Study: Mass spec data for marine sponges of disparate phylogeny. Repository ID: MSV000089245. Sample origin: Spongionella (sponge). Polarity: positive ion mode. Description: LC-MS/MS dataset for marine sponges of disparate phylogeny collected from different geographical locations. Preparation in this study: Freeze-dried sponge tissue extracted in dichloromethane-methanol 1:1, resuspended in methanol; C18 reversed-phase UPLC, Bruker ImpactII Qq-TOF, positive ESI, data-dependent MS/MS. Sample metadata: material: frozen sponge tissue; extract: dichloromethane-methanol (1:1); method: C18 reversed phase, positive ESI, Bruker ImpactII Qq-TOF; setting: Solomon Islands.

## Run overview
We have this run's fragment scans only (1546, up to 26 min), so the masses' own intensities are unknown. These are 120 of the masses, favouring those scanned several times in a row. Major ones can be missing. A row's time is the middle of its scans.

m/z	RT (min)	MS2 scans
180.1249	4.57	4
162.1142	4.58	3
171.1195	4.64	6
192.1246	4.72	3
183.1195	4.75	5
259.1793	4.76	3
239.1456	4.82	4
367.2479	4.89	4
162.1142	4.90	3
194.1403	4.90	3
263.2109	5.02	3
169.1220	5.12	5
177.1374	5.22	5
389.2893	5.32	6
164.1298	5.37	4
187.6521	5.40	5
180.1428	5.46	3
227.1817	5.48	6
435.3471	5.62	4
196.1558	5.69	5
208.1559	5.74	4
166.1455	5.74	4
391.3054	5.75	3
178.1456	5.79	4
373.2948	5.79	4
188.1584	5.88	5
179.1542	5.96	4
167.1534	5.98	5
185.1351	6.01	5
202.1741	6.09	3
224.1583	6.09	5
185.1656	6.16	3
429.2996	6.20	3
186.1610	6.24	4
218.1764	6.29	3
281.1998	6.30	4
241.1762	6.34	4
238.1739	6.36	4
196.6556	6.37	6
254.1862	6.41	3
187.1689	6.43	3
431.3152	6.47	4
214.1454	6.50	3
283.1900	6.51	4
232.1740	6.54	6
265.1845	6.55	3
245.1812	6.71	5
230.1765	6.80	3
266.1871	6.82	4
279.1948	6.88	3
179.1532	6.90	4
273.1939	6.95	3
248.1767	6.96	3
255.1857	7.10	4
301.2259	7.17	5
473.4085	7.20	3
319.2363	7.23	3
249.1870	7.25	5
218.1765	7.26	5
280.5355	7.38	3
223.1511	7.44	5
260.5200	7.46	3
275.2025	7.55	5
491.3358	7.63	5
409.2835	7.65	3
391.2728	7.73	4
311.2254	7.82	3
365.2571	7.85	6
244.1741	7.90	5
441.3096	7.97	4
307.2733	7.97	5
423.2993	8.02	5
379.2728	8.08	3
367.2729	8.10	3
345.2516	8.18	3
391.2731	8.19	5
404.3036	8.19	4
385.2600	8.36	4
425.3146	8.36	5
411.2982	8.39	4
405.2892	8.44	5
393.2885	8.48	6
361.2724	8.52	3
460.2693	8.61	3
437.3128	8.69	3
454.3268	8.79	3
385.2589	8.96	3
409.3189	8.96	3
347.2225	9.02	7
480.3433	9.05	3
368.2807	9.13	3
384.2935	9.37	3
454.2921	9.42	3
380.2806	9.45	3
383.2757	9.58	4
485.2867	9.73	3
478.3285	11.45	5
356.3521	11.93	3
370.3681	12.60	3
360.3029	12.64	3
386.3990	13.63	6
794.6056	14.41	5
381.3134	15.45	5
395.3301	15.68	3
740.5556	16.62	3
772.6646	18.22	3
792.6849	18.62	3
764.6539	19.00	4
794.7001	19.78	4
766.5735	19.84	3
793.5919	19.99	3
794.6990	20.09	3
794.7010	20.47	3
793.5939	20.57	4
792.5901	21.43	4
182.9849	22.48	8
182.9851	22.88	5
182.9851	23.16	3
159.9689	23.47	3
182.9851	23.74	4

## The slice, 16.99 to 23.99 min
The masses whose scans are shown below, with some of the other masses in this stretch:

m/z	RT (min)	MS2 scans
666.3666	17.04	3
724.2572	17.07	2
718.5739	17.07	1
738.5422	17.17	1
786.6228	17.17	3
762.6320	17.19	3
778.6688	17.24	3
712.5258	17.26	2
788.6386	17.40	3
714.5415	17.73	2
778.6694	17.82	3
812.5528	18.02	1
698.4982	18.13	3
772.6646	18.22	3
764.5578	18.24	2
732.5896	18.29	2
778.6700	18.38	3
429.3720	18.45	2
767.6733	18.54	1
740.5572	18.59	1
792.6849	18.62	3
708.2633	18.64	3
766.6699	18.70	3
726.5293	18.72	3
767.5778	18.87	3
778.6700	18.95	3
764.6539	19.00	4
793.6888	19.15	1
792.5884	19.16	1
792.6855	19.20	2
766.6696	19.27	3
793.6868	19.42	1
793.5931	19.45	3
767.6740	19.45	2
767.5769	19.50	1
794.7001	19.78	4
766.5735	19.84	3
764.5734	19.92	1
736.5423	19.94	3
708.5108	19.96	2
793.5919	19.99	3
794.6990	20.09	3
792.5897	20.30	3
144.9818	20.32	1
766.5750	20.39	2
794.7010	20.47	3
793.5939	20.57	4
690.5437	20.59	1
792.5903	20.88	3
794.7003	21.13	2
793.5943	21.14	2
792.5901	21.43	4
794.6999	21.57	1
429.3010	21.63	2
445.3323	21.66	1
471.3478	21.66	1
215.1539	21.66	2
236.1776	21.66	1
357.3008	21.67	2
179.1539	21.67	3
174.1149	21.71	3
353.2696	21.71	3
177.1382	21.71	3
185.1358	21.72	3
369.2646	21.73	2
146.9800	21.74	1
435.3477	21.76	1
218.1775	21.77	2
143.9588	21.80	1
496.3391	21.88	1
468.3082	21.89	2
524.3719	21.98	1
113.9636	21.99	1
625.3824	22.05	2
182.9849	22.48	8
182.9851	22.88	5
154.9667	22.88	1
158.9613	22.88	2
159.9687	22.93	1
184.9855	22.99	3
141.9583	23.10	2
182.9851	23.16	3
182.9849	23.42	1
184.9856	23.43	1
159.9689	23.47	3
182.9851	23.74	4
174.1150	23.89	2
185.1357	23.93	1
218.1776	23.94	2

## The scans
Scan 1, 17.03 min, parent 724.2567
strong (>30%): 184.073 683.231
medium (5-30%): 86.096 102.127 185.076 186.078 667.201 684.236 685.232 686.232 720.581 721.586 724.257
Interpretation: By mass alone: 102.127 C6H16N+, 86.096 C5H12N+.

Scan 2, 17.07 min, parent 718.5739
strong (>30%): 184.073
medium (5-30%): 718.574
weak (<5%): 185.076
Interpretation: [M+H]+ of PC O-32:1, C40H80NO7P (rule-based lipid annotation).
Assigned peaks:
- m/z 718.574 C40H81NO7P+ precursor
- m/z 184.073 C5H15NO4P+

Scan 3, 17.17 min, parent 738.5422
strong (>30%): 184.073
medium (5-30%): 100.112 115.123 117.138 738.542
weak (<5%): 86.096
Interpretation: [M+H]+ of PC O-34:5, C42H76NO7P (rule-based lipid annotation). Only the total of carbons and double bonds is known.
Assigned peaks:
- m/z 738.542 C42H77NO7P+ precursor
- m/z 184.073 C5H15NO4P+
- m/z 100.112 C6H14N+
- m/z 86.096 C5H12N+

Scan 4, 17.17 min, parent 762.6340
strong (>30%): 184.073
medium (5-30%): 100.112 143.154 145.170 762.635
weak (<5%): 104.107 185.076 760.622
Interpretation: Lipid: PC O-35:0 (C43H88NO7P, [M+H]+).
Assigned peaks:
- m/z 762.635 C43H89NO7P+ precursor
- m/z 184.073 C5H15NO4P+
- m/z 104.107 C5H14NO+
- m/z 100.112 C6H14N+

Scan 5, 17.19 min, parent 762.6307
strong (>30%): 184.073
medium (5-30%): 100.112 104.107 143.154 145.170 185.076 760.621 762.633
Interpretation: Composition C43H89NO7P+; not identified further. (p = 0.97).
Assigned peaks:
- m/z 762.633 C43H89NO7P+ precursor
- m/z 184.073 C5H15NO4P+
- m/z 104.107 C5H14NO+
- m/z 100.112 C6H14N+

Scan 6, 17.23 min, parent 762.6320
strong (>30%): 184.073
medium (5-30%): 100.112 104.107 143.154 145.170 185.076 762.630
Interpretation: [M+H]+ of PC O-35:0, C43H88NO7P (rule-based lipid annotation). Only the total of carbons and double bonds is known.
Assigned peaks:
- m/z 762.630 C43H89NO7P+ precursor
- m/z 184.073 C5H15NO4P+
- m/z 104.107 C5H14NO+
- m/z 100.112 C6H14N+

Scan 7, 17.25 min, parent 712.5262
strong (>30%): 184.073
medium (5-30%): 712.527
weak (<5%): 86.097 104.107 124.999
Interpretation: [M+H]+ of PC O-32:4, C40H74NO7P (rule-based lipid annotation).
Assigned peaks:
- m/z 712.527 C40H75NO7P+ precursor
- m/z 184.073 C5H15NO4P+
- m/z 124.999 C2H6O4P+
- m/z 104.107 C5H14NO+
- m/z 86.097 C5H12N+

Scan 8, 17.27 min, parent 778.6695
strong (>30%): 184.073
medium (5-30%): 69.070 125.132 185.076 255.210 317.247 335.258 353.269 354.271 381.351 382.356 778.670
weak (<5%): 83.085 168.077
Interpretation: By mass alone: 125.132 C9H17+, 69.070 C5H9+.

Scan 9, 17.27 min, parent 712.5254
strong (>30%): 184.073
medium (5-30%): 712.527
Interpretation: [M+H]+ of PC O-32:4, C40H74NO7P (rule-based lipid annotation).
Assigned peaks:
- m/z 712.527 C40H75NO7P+ precursor
- m/z 184.073 C5H15NO4P+

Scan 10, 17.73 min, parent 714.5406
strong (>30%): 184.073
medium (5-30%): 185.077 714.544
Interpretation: Best ion formula, uncertain: C38H78NNaO7P+. This ion alone may not settle the call. (p = 0.87)

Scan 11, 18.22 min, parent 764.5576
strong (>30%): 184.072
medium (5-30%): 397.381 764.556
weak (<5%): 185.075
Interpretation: Lipid: PC O-36:6 (C44H78NO7P, [M+H]+).
Assigned peaks:
- m/z 764.556 C44H79NO7P+ precursor
- m/z 397.381 C29H49+
- m/z 184.072 C5H15NO4P+

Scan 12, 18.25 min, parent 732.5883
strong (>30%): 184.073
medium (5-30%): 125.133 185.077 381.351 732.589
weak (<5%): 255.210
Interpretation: ether phosphatidylcholine; PC O-33:1; C41H82NO7P; [M+H]+.
Assigned peaks:
- m/z 732.589 C41H83NO7P+ precursor
- m/z 381.351 C28H45+
- m/z 255.210 C19H27+
- m/z 184.073 C5H15NO4P+
- m/z 125.133 C9H17+

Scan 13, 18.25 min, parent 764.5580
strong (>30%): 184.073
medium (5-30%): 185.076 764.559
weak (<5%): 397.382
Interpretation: [M+H]+ of PC O-36:6, C44H78NO7P (rule-based lipid annotation).
Assigned peaks:
- m/z 764.559 C44H79NO7P+ precursor
- m/z 397.382 C29H49+
- m/z 184.073 C5H15NO4P+

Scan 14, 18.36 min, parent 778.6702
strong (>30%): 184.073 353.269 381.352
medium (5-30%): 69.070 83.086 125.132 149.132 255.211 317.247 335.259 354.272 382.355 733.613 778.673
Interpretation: By mass alone: 149.132 C11H17+, 125.132 C9H17+, 83.086 C6H11+, 69.070 C5H9+.

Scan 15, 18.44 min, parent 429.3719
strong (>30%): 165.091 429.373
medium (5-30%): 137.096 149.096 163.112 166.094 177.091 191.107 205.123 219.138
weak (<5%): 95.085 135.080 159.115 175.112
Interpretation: Composition C29H49O2+; not identified further. (p = 0.98). Likely class: Prenol lipids.
Chance of each structure for C29H48O2 [M+H]+:
- Cc1c(C)c2c(c(C)c1O)CCC(C)(C=CCC(C)CCCC(C)CCCC(C)C)O2 (0.26)
- something else (0.74)
Assigned peaks:
- m/z 429.373 C29H49O2+ precursor
- m/z 219.138 C14H19O2+
- m/z 205.123 C13H17O2+
- m/z 191.107 C12H15O2+
- m/z 177.091 C11H13O2+
- m/z 175.112 C12H15O+
- m/z 165.091 C10H13O2+
- m/z 163.112 C11H15O+
- m/z 149.096 C10H13O+
- m/z 137.096 C9H13O+
- m/z 95.085 C7H11+

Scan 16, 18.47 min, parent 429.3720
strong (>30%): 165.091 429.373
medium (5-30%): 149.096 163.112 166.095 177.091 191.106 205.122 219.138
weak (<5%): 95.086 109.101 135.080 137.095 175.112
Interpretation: Composition C29H49O2+; not identified further. (p = 0.99).
Chance of each structure:
- Cc1c(C)c2c(c(C)c1O)C=CC(C)(CCCC(C)CCCC(C)CCCC(C)C)O2 as [M+H]+ (0.12)
- Tocopherylquinone, CC1=C(C)C(=O)C(CCC(C)(O)CCCC(C)CCCC(C)CCCC(C)C)=C(C)C1=O as [M+H-H2O]+ (0.09)
- Cc1c(C)c2c(c(C)c1O)CCC(C)(CCCC(C)CCCC(C)CCCC(C)(C)O)O2 as [M+H-H2O]+ (0.04)
- 13-hydroxy-alpha-tocopherol, Cc1c(C)c2c(c(C)c1O)CCC(C)(CCCC(C)CCCC(C)CCCC(C)CO)O2 as [M+H-H2O]+ (0.03)
- something else (0.72)
Assigned peaks:
- m/z 429.373 C29H49O2+ precursor
- m/z 219.138 C14H19O2+
- m/z 205.122 C13H17O2+
- m/z 191.106 C12H15O2+
- m/z 177.091 C11H13O2+
- m/z 175.112 C12H15O+
- m/z 165.091 C10H13O2+
- m/z 163.112 C11H15O+
- m/z 149.096 C10H13O+
- m/z 137.095 C9H13O+
- m/z 109.101 C8H13+
- m/z 95.086 C7H11+

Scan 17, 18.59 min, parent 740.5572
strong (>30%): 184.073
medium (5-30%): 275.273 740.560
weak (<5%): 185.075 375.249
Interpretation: Ion C42H79NO7P+, likely [M+H]+ of C42H78NO7P; structure open. (p = 0.81).
Assigned peaks:
- m/z 740.560 C42H79NO7P+ precursor
- m/z 275.273 C20H35+
- m/z 184.073 C5H15NO4P+

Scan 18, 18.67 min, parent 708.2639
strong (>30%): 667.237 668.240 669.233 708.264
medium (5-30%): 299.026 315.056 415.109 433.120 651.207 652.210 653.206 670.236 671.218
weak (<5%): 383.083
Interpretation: Candidate ion formulas, none certain: C30H47NO16P+ 0.10.

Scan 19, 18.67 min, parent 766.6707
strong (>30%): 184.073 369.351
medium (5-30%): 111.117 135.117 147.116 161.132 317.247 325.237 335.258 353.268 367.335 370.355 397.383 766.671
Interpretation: By mass alone: 161.132 C12H17+, 135.117 C10H15+, 111.117 C8H15+.

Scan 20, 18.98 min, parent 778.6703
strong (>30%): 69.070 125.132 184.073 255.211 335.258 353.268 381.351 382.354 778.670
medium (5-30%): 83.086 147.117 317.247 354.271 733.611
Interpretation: Mass differences fit C2H7N to 733.611. By mass alone: 147.117 C11H15+, 125.132 C9H17+, 83.086 C6H11+, 69.070 C5H9+.

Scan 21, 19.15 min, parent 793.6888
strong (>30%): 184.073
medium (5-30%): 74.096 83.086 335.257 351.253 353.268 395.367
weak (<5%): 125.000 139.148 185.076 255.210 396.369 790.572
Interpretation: By mass alone: 83.086 C6H11+, 74.096 C4H12N+.

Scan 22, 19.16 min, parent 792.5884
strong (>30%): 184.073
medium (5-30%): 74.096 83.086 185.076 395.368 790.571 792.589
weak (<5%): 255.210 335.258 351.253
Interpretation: ether phosphatidylcholine; PC O-38:6; C46H82NO7P; [M+H]+. Sum composition; the individual chains are not resolved.
Assigned peaks:
- m/z 792.589 C46H83NO7P+ precursor
- m/z 395.368 C29H47+
- m/z 351.253 C21H35O4+
- m/z 335.258 C21H35O3+
- m/z 255.210 C19H27+
- m/z 184.073 C5H15NO4P+
- m/z 83.086 C6H11+
- m/z 74.096 C4H12N+

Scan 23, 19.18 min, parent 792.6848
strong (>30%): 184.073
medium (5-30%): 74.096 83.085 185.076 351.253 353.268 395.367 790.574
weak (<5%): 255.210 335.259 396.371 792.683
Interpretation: By mass alone: 83.085 C6H11+, 74.096 C4H12N+.

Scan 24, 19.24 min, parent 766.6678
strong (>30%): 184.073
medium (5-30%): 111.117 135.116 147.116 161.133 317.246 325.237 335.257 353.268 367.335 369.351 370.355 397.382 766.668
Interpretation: By mass alone: 161.133 C12H17+, 147.116 C11H15+, 111.117 C8H15+.

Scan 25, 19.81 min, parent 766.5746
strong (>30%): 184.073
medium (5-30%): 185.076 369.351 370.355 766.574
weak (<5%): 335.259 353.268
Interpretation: [M+H]+ of PC O-36:5, C44H80NO7P (rule-based lipid annotation).
Assigned peaks:
- m/z 766.574 C44H81NO7P+ precursor
- m/z 369.351 C27H45+
- m/z 353.268 C21H37O4+
- m/z 335.259 C21H35O3+
- m/z 184.073 C5H15NO4P+

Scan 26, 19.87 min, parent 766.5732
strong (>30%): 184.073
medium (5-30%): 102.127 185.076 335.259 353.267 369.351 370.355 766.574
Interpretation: [M+H]+ of PC O-36:5, C44H80NO7P (rule-based lipid annotation).
Assigned peaks:
- m/z 766.574 C44H81NO7P+ precursor
- m/z 369.351 C27H45+
- m/z 353.267 C21H37O4+
- m/z 335.259 C21H35O3+
- m/z 184.073 C5H15NO4P+
- m/z 102.127 C6H16N+

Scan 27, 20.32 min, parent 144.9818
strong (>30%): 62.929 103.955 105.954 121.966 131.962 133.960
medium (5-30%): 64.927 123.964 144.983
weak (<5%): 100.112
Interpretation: Reads as inorganic or metal-containing ion. (p = 0.80)

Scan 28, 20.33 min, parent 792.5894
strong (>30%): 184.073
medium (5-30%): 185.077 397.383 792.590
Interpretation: [M+H]+ of PC O-38:6, C46H82NO7P (rule-based lipid annotation).
Assigned peaks:
- m/z 792.590 C46H83NO7P+ precursor
- m/z 397.383 C29H49+
- m/z 184.073 C5H15NO4P+

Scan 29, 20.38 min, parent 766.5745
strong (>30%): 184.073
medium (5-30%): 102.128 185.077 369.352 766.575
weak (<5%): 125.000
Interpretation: Lipid: PC O-36:5 (C44H80NO7P, [M+H]+).
Assigned peaks:
- m/z 766.575 C44H81NO7P+ precursor
- m/z 369.352 C27H45+
- m/z 184.073 C5H15NO4P+
- m/z 125.000 C2H6O4P+
- m/z 102.128 C6H16N+

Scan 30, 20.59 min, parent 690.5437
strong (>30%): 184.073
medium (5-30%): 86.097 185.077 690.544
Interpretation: Composition C38H77NO7P+; not identified further. (p = 0.99).
Assigned peaks:
- m/z 690.544 C38H77NO7P+ precursor
- m/z 184.073 C5H15NO4P+
- m/z 86.097 C5H12N+

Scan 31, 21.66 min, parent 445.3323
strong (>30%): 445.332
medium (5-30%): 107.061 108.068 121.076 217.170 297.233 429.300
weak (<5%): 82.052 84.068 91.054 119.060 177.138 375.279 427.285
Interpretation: Candidate ion formulas, none certain: C29H41N4+ 0.10. By mass alone: 119.060 C7H7N2+, 91.054 C7H7+.

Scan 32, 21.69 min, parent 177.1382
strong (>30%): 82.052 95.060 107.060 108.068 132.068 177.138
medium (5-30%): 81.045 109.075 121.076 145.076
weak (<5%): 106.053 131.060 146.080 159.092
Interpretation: Composition C11H17N2+; not identified further. (p = 0.99).
Assigned peaks:
- m/z 177.138 C11H17N2+ precursor
- m/z 109.075 C6H9N2+
- m/z 107.060 C6H7N2+
- m/z 95.060 C5H7N2+
- m/z 81.045 C4H5N2+

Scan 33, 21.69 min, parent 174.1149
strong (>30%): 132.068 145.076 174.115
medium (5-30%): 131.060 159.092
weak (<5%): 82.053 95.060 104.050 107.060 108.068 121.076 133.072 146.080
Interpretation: By mass alone: 104.050 C7H6N+, 95.060 C5H7N2+.

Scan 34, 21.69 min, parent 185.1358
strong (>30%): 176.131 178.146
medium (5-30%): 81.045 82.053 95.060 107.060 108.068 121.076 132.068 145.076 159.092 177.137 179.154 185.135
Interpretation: No confident match or formula.

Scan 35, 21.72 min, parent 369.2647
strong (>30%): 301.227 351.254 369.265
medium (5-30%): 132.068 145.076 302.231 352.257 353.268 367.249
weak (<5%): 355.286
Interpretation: Best ion formula, uncertain: C22H33N4O+. (p = 0.66).
Chance of each structure for C22H32N4O [M+H]+:
- OC(CCCCCCCCCCCc1nc2ccccc2[nH]1)c1ncc[nH]1 (in silico) (0.15)
- something else (0.85)
Assigned peaks:
- m/z 369.265 C22H33N4O+ precursor
- m/z 351.254 C22H31N4+
- m/z 301.227 C19H29N2O+

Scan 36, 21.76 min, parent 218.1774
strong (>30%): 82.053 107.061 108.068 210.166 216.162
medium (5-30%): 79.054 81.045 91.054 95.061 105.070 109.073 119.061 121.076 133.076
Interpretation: Unknown.

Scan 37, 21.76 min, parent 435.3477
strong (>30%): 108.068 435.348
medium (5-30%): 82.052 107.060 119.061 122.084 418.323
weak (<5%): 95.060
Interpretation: Candidate ion formulas, none certain: C28H43N4+ 0.83; C25H47N4S+ 0.14. The first would be C28H42N4 as [M+H]+. Assuming C28H43N4+: fragments: 418.323 C28H40N3+, 119.061 C7H7N2+, 107.060 C6H7N2+, 95.060 C5H7N2+. Mass differences fit NH3 to 418.323.

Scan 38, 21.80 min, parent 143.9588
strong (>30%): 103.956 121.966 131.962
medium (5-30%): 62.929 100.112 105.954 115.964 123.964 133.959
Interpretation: Reads as inorganic or metal-containing ion. (p = 0.80)

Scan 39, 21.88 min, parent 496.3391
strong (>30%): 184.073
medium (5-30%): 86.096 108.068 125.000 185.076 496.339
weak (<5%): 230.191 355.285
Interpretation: Composition C24H51NO7P+; not identified further. (p = 1.00).
Assigned peaks:
- m/z 496.339 C24H51NO7P+ precursor
- m/z 355.285 C21H39O4+
- m/z 230.191 C16H24N+
- m/z 184.073 C5H15NO4P+
- m/z 125.000 C2H6O4P+
- m/z 86.096 C5H12N+

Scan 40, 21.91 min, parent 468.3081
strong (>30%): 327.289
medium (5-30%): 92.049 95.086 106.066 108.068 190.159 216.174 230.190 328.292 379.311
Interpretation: Level 3: LPE 17:0 | C22H46NO7P | [M+H]+. Branching and the place of the chain on the backbone are not determined.
Assigned peaks:
- m/z 327.289 C20H39O3+
- m/z 230.190 C16H24N+
- m/z 216.174 C15H22N+
- m/z 190.159 C13H20N+
- m/z 106.066 C7H8N+
- m/z 95.086 C7H11+
- m/z 92.049 C6H6N+

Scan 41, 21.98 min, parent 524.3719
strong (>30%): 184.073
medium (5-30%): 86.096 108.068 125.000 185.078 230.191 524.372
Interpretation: Composition C26H55NO7P+; not identified further. (p = 1.00). Likely class: Glycerophospholipids.
Assigned peaks:
- m/z 524.372 C26H55NO7P+ precursor
- m/z 230.191 C16H24N+
- m/z 184.073 C5H15NO4P+
- m/z 125.000 C2H6O4P+
- m/z 86.096 C5H12N+

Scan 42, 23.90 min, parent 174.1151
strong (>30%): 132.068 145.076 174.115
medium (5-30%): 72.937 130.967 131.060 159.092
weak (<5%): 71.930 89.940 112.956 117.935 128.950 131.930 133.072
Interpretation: By mass alone: 131.060 C8H7N2+.

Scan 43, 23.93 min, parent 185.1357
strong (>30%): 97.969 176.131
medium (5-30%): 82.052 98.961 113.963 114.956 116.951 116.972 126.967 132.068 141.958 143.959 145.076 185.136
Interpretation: No annotation.

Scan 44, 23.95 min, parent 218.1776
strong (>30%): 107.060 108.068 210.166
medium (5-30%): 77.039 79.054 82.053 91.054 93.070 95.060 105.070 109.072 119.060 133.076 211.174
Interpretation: No confident match or formula.

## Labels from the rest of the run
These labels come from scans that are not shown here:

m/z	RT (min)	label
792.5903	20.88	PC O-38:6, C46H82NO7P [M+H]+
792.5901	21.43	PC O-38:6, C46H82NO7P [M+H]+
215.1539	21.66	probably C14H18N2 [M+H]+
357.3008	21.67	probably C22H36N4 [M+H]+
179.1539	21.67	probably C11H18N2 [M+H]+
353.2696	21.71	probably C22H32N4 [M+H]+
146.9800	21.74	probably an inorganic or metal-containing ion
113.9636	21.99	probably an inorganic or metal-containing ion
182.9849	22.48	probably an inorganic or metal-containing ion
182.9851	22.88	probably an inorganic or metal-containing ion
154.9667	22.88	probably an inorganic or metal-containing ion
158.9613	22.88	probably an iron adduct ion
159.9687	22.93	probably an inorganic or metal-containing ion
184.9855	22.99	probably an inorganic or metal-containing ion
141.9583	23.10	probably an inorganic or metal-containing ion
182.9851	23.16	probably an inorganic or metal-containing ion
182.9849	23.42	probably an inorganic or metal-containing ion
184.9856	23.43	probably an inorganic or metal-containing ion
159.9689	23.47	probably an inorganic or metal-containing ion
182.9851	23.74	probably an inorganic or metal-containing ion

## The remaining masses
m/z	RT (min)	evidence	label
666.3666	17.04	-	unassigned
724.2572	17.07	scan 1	unassigned
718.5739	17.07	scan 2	PC O-32:1, C40H80NO7P [M+H]+
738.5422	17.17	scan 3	PC O-34:5, C42H76NO7P [M+H]+
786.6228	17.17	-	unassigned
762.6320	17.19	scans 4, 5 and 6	PC O-35:0, C43H88NO7P [M+H]+
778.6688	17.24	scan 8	unassigned
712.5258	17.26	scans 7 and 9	PC O-32:4, C40H74NO7P [M+H]+
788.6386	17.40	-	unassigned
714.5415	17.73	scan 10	tentatively C38H78NNaO7P+
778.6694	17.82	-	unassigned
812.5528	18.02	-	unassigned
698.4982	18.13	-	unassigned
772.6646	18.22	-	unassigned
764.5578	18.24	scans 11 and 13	PC O-36:6, C44H78NO7P [M+H]+
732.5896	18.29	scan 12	PC O-33:1, C41H82NO7P [M+H]+
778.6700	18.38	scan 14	unassigned
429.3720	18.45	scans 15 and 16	C29H49O2+
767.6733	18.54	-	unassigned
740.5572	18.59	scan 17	probably C42H78NO7P [M+H]+
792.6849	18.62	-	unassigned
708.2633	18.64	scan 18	unassigned
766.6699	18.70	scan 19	unassigned
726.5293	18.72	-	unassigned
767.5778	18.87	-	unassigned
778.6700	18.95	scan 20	unassigned
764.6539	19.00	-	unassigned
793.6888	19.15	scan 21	unassigned
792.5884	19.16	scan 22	PC O-38:6, C46H82NO7P [M+H]+
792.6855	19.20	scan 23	unassigned
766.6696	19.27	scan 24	unassigned
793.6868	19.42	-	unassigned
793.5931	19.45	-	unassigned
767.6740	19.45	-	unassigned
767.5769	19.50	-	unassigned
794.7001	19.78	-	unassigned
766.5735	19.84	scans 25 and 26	PC O-36:5, C44H80NO7P [M+H]+
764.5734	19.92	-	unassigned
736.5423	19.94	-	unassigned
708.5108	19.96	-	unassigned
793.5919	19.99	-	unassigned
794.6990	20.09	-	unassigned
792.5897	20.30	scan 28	PC O-38:6, C46H82NO7P [M+H]+
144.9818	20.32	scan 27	probably an inorganic or metal-containing ion
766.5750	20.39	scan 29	PC O-36:5, C44H80NO7P [M+H]+
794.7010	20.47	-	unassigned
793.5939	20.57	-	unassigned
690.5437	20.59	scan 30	C38H77NO7P+
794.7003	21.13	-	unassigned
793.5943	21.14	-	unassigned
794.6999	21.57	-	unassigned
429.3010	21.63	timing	probably [2M+H]+ of the molecule that gives 215.1539 (C14H18N2)
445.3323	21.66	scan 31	unassigned
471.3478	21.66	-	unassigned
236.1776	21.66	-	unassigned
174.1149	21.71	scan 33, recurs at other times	unassigned (perhaps background, or a peak's tail)
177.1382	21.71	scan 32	C11H17N2+
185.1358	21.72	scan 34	unassigned
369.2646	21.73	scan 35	tentatively C22H33N4O+
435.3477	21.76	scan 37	unassigned
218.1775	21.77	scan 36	unassigned
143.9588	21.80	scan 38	probably an inorganic or metal-containing ion
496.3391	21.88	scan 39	C24H51NO7P+
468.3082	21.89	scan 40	LPE 17:0, C22H46NO7P [M+H]+
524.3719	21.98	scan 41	C26H55NO7P+
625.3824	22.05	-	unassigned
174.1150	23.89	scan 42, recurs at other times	unassigned (perhaps background, or a peak's tail)
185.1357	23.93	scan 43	unassigned
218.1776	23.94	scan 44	unassigned

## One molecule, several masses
- At 21.66 min, 2 masses probably come from one molecule, C14H18N2: 215.1539 [M+H]+ and 429.3010 [2M+H]+.